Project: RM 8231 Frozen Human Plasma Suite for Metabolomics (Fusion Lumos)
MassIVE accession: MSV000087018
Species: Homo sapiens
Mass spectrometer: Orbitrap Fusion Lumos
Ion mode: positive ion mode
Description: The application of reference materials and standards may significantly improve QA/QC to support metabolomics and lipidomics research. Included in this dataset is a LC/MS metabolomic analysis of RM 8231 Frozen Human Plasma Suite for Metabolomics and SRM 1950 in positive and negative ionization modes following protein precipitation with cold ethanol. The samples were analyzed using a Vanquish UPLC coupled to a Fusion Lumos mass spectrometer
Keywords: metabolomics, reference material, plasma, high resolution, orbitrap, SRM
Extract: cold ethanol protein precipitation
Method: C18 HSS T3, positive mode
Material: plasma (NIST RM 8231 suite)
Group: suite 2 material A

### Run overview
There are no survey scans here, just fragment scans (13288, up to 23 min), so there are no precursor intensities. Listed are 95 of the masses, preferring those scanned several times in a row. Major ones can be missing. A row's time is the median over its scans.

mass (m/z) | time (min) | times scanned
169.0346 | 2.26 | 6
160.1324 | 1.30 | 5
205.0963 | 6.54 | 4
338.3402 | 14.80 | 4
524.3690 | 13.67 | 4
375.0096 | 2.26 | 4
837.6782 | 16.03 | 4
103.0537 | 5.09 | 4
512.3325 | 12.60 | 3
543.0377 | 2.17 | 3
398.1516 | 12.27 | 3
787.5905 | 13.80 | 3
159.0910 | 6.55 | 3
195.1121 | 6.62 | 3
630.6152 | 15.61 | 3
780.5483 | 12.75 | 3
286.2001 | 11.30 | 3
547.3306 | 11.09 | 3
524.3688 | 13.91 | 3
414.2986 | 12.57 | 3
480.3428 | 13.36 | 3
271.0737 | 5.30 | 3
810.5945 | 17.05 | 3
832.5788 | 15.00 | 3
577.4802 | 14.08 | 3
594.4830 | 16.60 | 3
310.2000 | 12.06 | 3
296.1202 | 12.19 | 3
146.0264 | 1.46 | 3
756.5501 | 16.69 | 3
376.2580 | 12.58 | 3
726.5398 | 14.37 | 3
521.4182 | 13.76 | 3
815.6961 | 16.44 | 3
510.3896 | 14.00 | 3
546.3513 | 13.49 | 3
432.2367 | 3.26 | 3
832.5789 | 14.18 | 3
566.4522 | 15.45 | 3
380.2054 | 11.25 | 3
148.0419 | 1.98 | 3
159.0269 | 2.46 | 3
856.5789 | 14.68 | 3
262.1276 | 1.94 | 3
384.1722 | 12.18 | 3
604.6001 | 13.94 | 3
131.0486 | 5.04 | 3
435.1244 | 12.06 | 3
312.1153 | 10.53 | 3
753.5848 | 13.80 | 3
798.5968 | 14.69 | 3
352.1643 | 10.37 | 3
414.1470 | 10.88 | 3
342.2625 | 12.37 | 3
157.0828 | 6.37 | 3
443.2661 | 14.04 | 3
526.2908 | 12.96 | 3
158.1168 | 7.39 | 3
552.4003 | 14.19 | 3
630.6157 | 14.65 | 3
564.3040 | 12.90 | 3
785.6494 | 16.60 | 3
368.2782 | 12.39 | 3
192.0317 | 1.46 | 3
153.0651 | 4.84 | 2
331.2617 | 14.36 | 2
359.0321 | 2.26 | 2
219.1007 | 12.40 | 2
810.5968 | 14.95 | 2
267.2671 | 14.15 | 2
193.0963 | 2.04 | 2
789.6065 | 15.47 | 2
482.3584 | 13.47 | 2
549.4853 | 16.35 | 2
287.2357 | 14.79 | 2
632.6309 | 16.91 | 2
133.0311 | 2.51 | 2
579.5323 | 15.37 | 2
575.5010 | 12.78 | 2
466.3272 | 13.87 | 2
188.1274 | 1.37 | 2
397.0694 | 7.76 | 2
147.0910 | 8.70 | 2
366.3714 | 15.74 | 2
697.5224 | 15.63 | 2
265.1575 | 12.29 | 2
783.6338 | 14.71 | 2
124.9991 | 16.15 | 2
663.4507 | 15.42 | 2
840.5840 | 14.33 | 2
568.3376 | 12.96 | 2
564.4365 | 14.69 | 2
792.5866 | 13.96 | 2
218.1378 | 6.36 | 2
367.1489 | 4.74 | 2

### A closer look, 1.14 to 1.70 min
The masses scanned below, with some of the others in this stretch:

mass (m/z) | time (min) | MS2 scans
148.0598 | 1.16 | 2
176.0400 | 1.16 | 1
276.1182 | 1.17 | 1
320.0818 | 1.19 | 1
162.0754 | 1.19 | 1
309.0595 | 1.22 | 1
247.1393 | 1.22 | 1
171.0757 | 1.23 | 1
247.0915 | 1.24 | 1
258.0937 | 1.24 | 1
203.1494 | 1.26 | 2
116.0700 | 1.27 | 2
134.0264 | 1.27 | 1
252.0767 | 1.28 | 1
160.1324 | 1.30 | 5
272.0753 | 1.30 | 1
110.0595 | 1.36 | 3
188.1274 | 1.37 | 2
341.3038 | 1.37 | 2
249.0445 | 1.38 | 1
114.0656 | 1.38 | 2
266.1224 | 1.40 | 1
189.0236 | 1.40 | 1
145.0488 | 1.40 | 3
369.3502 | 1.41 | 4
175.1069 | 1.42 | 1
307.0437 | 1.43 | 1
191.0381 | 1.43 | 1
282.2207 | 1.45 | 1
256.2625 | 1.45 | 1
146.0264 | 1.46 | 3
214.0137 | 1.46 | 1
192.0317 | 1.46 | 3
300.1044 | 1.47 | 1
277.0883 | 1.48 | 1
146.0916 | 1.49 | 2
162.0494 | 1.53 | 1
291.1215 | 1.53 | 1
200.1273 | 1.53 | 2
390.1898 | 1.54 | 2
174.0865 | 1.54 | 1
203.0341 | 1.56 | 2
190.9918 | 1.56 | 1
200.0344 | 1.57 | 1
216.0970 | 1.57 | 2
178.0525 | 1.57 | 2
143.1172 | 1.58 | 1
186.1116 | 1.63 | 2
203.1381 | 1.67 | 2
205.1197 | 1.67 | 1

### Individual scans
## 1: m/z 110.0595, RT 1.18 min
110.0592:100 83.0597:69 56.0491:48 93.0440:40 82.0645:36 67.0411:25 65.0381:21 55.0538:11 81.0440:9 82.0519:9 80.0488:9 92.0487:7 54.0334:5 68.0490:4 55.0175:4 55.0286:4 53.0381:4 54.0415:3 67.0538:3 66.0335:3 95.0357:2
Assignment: Likely formula C6H7NO ([M+H]+, ion C6H8NO+).
Peak formulas, by exact mass: 53.0381 = C4H5+; 54.0334 = C3H4N+; 55.0175 = C3H3O+; 55.0538 = C4H7+; 56.0491 = C3H6N+; 65.0381 = C5H5+; 66.0335 = C4H4N+; 67.0538 = C5H7+; 68.0490 = C4H6N+; 80.0488 = C5H6N+; 82.0645 = C5H8N+; 92.0487 = C6H6N+; 110.0592 = C6H8NO+ precursor

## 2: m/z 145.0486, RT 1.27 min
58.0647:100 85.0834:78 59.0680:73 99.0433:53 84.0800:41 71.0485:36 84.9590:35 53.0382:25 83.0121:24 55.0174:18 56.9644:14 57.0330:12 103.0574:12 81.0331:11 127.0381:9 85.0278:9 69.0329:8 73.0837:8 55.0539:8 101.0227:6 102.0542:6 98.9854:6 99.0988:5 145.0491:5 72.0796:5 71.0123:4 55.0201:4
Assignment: Neutral losses: CH2O2 to 99.0433, CH2O2 + H2O to 81.0331, C2H2O3 to 71.0485. Fragments with one fitting formula: 127.0381 C6H7O3+, 101.0227 C4H5O3+, 99.0433 C5H7O2+, 85.0278 C4H5O2+, 83.0121 C4H3O2+, 81.0331 C5H5O+, 71.0485 C4H7O+, 69.0329 C4H5O+, 57.0330 C3H5O+, 55.0539 C4H7+, 55.0174 C3H3O+, 53.0382 C4H5+.

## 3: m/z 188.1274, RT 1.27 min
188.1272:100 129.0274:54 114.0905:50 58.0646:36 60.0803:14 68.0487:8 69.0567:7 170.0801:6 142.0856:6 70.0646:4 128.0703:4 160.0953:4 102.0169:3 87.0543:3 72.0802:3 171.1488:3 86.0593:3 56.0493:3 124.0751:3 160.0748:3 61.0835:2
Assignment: Composition C9H18NO3+; not identified further.
Peak formulas, by exact mass: 56.0493 = C3H6N+; 58.0646 = C3H8N+; 60.0803 = C3H10N+; 68.0487 = C4H6N+; 70.0646 = C4H8N+; 72.0802 = C4H10N+; 86.0593 = C4H8NO+; 102.0169 = C3H4NO3+; 114.0905 = C6H12NO+; 124.0751 = C7H10NO+; 128.0703 = C6H10NO2+; 142.0856 = C7H12NO2+; 160.0953 = C7H14NO3+; 188.1272 = C9H18NO3+ precursor

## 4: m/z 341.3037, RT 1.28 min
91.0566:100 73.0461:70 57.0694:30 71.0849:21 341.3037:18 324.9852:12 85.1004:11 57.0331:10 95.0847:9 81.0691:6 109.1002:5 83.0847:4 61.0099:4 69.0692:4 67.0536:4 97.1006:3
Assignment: Composition C21H41O3+; not identified further. A better scan would help confirm this. Much of the strong signal is not assigned to this ion.

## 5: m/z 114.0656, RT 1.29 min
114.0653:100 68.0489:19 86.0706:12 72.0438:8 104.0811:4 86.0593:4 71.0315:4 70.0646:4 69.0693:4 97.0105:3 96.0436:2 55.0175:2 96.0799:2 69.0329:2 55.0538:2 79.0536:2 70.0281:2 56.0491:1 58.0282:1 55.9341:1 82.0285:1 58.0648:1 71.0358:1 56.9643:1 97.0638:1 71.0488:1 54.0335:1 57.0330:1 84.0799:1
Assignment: Likely formula C4H7N3O ([M+H]+, ion C4H8N3O+).

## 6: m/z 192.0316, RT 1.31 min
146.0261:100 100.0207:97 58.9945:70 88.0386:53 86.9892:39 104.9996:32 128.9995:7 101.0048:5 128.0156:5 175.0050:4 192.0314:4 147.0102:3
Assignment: Tentatively 2-methyl-1,3-thiazolidine-2,4-dicarboxylic acid, CC1(C(=O)O)NC(C(=O)O)CS1 (C6H9NO4S, [M+H]+). Class: Carboxylic acids and derivatives.
Peak formulas, by exact mass: 58.9945 = C2H3S+; 86.9892 = C3H3OS+; 88.0386 = C3H6NO2+; 100.0207 = C4H6NS+; 101.0048 = C4H5OS+; 104.9996 = C3H5O2S+; 128.0156 = C5H6NOS+; 128.9995 = C5H5O2S+; 146.0261 = C5H8NO2S+; 192.0314 = C6H10NO4S+ precursor
Ranked candidates for C6H9NO4S [M+H]+: 0.61 2-methyl-1,3-thiazolidine-2,4-dicarboxylic acid, CC1(C(=O)O)NC(C(=O)O)CS1; 0.06 2-(carboxymethyl)-1,3-thiazolidine-4-carboxylic acid, O=C(O)CC1NC(C(=O)O)CS1; 0.06 thiomorpholine-3,5-dicarboxylic acid, O=C(O)C1CSCC(C(=O)O)N1; 0.05 thiomorpholine-2,5-dicarboxylic acid, O=C(O)C1CSC(C(=O)O)CN1; 0.04 2-methyl-1,3-thiazolidine-2,5-dicarboxylic acid, CC1(C(=O)O)NCC(C(=O)O)S1; 0.18 not listed

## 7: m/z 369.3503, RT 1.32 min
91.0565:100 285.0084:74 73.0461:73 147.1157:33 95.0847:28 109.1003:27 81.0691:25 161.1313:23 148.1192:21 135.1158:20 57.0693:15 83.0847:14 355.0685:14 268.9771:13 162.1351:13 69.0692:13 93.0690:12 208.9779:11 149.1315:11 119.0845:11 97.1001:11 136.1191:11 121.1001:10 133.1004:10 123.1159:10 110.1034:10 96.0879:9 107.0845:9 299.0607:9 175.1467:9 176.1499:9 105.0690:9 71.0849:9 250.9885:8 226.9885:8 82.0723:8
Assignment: Composition C27H45+; not identified further. A better scan would help confirm this. Much of the strong signal is not assigned to this ion.

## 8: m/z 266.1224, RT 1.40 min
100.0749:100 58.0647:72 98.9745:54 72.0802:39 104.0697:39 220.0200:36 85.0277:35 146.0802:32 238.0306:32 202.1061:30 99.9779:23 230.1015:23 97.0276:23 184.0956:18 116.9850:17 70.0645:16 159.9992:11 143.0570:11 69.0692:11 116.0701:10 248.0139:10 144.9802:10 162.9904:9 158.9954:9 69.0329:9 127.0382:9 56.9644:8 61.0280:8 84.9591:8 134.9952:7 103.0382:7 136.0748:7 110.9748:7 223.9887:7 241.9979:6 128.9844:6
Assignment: Likely formula C10H19NO7 ([M+H]+, ion C10H20NO7+).
Peak formulas, by exact mass: 58.0647 = C3H8N+; 61.0280 = C2H5O2+; 69.0329 = C4H5O+; 69.0692 = C5H9+; 70.0645 = C4H8N+; 72.0802 = C4H10N+; 85.0277 = C4H5O2+; 97.0276 = C5H5O2+; 100.0749 = C5H10NO+; 103.0382 = C4H7O3+; 104.0697 = C4H10NO2+; 116.0701 = C5H10NO2+; 127.0382 = C6H7O3+; 136.0748 = C8H10NO+; 146.0802 = C6H12NO3+; 184.0956 = C9H14NO3+; 202.1061 = C9H16NO4+; 230.1015 = C10H16NO5+
Ranked candidates for C10H19NO7 [M+H]+: 0.13 CCC(NC(C=O)C(O)C(O)C(O)CO)C(=O)O; 0.87 not listed

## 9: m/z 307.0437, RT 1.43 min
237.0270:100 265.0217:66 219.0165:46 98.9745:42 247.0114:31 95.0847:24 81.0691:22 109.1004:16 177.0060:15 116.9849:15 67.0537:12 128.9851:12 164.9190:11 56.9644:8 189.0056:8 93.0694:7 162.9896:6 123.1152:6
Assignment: Fragments with one fitting formula: 95.0847 C7H11+, 93.0694 C7H9+, 81.0691 C6H9+, 67.0537 C5H7+.

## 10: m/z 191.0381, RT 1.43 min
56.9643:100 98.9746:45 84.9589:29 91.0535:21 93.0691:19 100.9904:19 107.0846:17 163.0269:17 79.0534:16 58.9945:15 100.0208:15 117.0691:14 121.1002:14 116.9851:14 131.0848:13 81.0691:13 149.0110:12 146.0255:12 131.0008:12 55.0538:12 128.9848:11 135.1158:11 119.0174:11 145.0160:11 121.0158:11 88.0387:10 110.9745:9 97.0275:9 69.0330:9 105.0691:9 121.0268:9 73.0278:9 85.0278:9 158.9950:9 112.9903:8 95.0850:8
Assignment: Probably not a sample metabolite as such: calcium adduct ion, CaC6H14NOCl+.

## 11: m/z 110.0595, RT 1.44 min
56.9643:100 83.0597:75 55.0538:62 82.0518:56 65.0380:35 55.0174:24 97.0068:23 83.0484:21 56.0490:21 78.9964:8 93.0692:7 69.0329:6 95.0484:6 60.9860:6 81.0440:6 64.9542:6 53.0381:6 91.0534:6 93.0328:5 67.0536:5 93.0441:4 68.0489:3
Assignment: Composition C6H8NO+; not identified further. A better scan would help confirm this. Much of the strong signal is not assigned to this ion.

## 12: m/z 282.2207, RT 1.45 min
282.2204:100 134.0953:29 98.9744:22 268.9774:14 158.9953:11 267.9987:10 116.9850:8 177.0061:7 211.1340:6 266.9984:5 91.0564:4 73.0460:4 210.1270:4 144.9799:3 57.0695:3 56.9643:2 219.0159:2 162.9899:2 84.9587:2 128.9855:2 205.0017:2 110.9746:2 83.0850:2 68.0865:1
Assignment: Composition C20H28N+; not identified further.

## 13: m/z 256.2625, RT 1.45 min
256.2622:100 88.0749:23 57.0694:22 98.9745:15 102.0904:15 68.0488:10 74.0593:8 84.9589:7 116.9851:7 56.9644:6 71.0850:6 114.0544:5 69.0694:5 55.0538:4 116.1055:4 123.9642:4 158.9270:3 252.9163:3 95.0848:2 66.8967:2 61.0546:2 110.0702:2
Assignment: [M+H]+ of C16H33NO; probably Palmitamide, CCCCCCCCCCCCCCCC(N)=O or a near isomer. Class: Fatty Acyls.
Peak formulas, by exact mass: 55.0538 = C4H7+; 57.0694 = C4H9+; 68.0488 = C4H6N+; 69.0694 = C5H9+; 71.0850 = C5H11+; 74.0593 = C3H8NO+; 88.0749 = C4H10NO+; 95.0848 = C7H11+; 102.0904 = C5H12NO+; 116.1055 = C6H14NO+; 256.2622 = C16H34NO+ precursor
Ranked candidates for C16H33NO [M+H]+: 0.43 Palmitamide, CCCCCCCCCCCCCCCC(N)=O; 0.57 not listed

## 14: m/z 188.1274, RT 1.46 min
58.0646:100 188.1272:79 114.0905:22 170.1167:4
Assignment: Composition C9H18NO3+; not identified further.
Peak formulas, by exact mass: 58.0646 = C3H8N+; 114.0905 = C6H12NO+; 170.1167 = C9H16NO2+; 188.1272 = C9H18NO3+ precursor

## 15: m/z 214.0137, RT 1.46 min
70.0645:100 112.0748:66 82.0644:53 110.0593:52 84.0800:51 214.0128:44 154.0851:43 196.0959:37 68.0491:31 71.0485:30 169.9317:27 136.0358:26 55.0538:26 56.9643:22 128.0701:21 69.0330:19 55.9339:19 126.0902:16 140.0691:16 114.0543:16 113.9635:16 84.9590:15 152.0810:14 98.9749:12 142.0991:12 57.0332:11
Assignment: Appears at about the same time as scan 6, and the two masses fit one molecule, C6H9NO4S, as [M+H]+ there and [M+Na]+ here. So this ion is probably C6H9NNaO4S+.
Peak formulas, by exact mass: 55.0538 = C4H7+; 57.0332 = C3H5O+; 68.0491 = C4H6N+; 69.0330 = C4H5O+; 70.0645 = C4H8N+; 71.0485 = C4H7O+; 82.0644 = C5H8N+; 110.0593 = C6H8NO+; 113.9635 = C3NO2S+; 114.0543 = C5H8NO2+; 136.0358 = C5H7NNaO2+; 214.0128 = C6H9NNaO4S+ precursor

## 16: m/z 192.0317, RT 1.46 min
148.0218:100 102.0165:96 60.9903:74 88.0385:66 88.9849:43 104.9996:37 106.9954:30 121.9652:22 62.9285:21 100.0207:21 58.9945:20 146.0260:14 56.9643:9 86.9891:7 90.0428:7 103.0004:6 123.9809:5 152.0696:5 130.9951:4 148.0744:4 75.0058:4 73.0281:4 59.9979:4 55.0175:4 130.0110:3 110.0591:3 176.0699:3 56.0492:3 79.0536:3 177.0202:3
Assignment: Composition C6H10NO4S+; not identified further. A better scan would help confirm this. Much of the strong signal is not assigned to this ion.

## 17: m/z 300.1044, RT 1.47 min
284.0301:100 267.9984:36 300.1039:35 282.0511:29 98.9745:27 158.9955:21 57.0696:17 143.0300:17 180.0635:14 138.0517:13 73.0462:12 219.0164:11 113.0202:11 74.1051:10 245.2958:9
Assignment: Composition C11H19NNaO7+; not identified further. Another ion of the same compound would help confirm this.

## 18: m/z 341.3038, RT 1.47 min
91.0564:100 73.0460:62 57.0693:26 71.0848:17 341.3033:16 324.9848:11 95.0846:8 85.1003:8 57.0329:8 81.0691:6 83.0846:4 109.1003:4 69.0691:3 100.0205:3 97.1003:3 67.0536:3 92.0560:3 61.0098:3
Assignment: Composition C21H41O3+; not identified further. A better scan would help confirm this. Much of the strong signal is not assigned to this ion.

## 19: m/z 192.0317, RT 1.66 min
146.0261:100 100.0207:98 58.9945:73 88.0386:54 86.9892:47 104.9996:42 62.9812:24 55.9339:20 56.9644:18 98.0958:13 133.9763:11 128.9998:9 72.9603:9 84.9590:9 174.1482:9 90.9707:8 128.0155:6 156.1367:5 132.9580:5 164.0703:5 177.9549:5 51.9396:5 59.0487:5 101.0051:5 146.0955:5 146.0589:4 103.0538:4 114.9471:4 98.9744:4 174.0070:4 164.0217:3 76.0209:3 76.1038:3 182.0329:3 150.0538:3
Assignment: Likely formula C6H9NO4S ([M+H]+, ion C6H10NO4S+). Class: Carboxylic acids and derivatives.
Peak formulas, by exact mass: 58.9945 = C2H3S+; 59.0487 = C3H7O+; 86.9892 = C3H3OS+; 88.0386 = C3H6NO2+; 100.0207 = C4H6NS+; 101.0051 = C4H5OS+; 104.9996 = C3H5O2S+; 128.0155 = C5H6NOS+; 128.9998 = C5H5O2S+; 132.9580 = C3HO4S+; 146.0261 = C5H8NO2S+
Ranked candidates for C6H9NO4S [M+H]+: 0.36 2-methyl-1,3-thiazolidine-2,4-dicarboxylic acid, CC1(C(=O)O)NC(C(=O)O)CS1; 0.10 2-(carboxymethyl)-1,3-thiazolidine-4-carboxylic acid, O=C(O)CC1NC(C(=O)O)CS1; 0.03 2-methyl-1,3-thiazolidine-2,5-dicarboxylic acid, CC1(C(=O)O)NCC(C(=O)O)S1; 0.51 not listed

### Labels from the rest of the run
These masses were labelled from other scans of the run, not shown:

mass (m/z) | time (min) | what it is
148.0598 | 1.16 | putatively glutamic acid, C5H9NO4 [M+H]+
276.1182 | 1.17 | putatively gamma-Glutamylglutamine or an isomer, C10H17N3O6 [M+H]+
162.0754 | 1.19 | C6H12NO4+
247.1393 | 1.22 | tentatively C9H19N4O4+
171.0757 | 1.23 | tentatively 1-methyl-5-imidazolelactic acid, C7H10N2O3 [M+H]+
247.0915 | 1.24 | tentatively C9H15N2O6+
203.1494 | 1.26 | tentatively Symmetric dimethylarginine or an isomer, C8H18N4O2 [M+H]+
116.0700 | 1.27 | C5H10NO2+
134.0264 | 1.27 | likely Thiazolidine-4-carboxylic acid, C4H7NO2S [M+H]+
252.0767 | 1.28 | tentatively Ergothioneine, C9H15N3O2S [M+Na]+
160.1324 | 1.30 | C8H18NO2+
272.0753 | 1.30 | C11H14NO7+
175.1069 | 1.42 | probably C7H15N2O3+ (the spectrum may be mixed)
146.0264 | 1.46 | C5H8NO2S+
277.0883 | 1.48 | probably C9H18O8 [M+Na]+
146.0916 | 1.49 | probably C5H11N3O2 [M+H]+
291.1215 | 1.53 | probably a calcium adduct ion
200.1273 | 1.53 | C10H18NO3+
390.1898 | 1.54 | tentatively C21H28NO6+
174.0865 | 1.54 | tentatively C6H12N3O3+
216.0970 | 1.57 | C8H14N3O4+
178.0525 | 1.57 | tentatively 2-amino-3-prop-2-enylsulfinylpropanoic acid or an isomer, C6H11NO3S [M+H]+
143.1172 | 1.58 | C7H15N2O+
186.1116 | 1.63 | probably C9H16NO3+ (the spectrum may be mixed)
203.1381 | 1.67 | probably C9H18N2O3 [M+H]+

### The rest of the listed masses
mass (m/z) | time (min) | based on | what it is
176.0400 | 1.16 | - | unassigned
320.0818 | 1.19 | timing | probably [M+2Na-H]+ of the molecule that gives 276.1182 (putatively gamma-Glutamylglutamine or an isomer)
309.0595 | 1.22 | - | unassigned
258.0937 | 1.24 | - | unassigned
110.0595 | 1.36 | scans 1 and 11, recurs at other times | probably C6H7NO [M+H]+ (perhaps background, or a peak's tail)
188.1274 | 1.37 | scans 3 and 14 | C9H18NO3+
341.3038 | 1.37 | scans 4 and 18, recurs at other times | probably C21H41O3+ (the spectrum may be mixed) (perhaps background, or a peak's tail)
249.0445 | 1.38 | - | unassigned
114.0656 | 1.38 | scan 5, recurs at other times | probably C4H7N3O [M+H]+ (perhaps background, or a peak's tail)
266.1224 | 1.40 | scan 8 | probably C10H19NO7 [M+H]+
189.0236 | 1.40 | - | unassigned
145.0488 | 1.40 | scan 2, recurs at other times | unassigned (perhaps background, or a peak's tail)
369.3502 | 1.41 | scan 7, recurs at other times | probably C27H45+ (the spectrum may be mixed) (perhaps background, or a peak's tail)
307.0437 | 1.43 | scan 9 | unassigned
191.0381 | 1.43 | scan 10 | probably a calcium adduct ion
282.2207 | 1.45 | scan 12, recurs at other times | probably C20H28N+ (perhaps background, or a peak's tail)
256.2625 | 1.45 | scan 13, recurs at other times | likely Palmitamide or an isomer, C16H33NO [M+H]+, usually a lab contaminant (perhaps background, or a peak's tail)
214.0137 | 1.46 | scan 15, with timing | probably [M+Na]+ of the molecule that gives 192.0317 (C6H9NO4S)
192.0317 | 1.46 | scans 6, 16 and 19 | tentatively 2-methyl-1,3-thiazolidine-2,4-dicarboxylic acid, C6H9NO4S [M+H]+
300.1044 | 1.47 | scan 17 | probably C11H19NNaO7+
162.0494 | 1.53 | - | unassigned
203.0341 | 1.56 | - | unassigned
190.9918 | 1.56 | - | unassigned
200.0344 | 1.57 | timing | probably [M+Na]+ of the molecule that gives 178.0525 (tentatively 2-amino-3-prop-2-enylsulfinylpropanoic acid or an isomer)
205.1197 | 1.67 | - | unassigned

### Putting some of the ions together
- At 1.17 min, 2 masses probably come from one molecule, putatively gamma-Glutamylglutamine or an isomer (C10H17N3O6): 276.1182 [M+H]+ and 320.0818 [M+2Na-H]+.
- At 1.46 min, 2 masses probably come from one molecule, tentatively 2-methyl-1,3-thiazolidine-2,4-dicarboxylic acid (C6H9NO4S): 192.0317 [M+H]+ and 214.0137 [M+Na]+.
- At 1.57 min, 2 masses probably come from one molecule, tentatively 2-amino-3-prop-2-enylsulfinylpropanoic acid or an isomer (C6H11NO3S): 178.0525 [M+H]+ and 200.0344 [M+Na]+.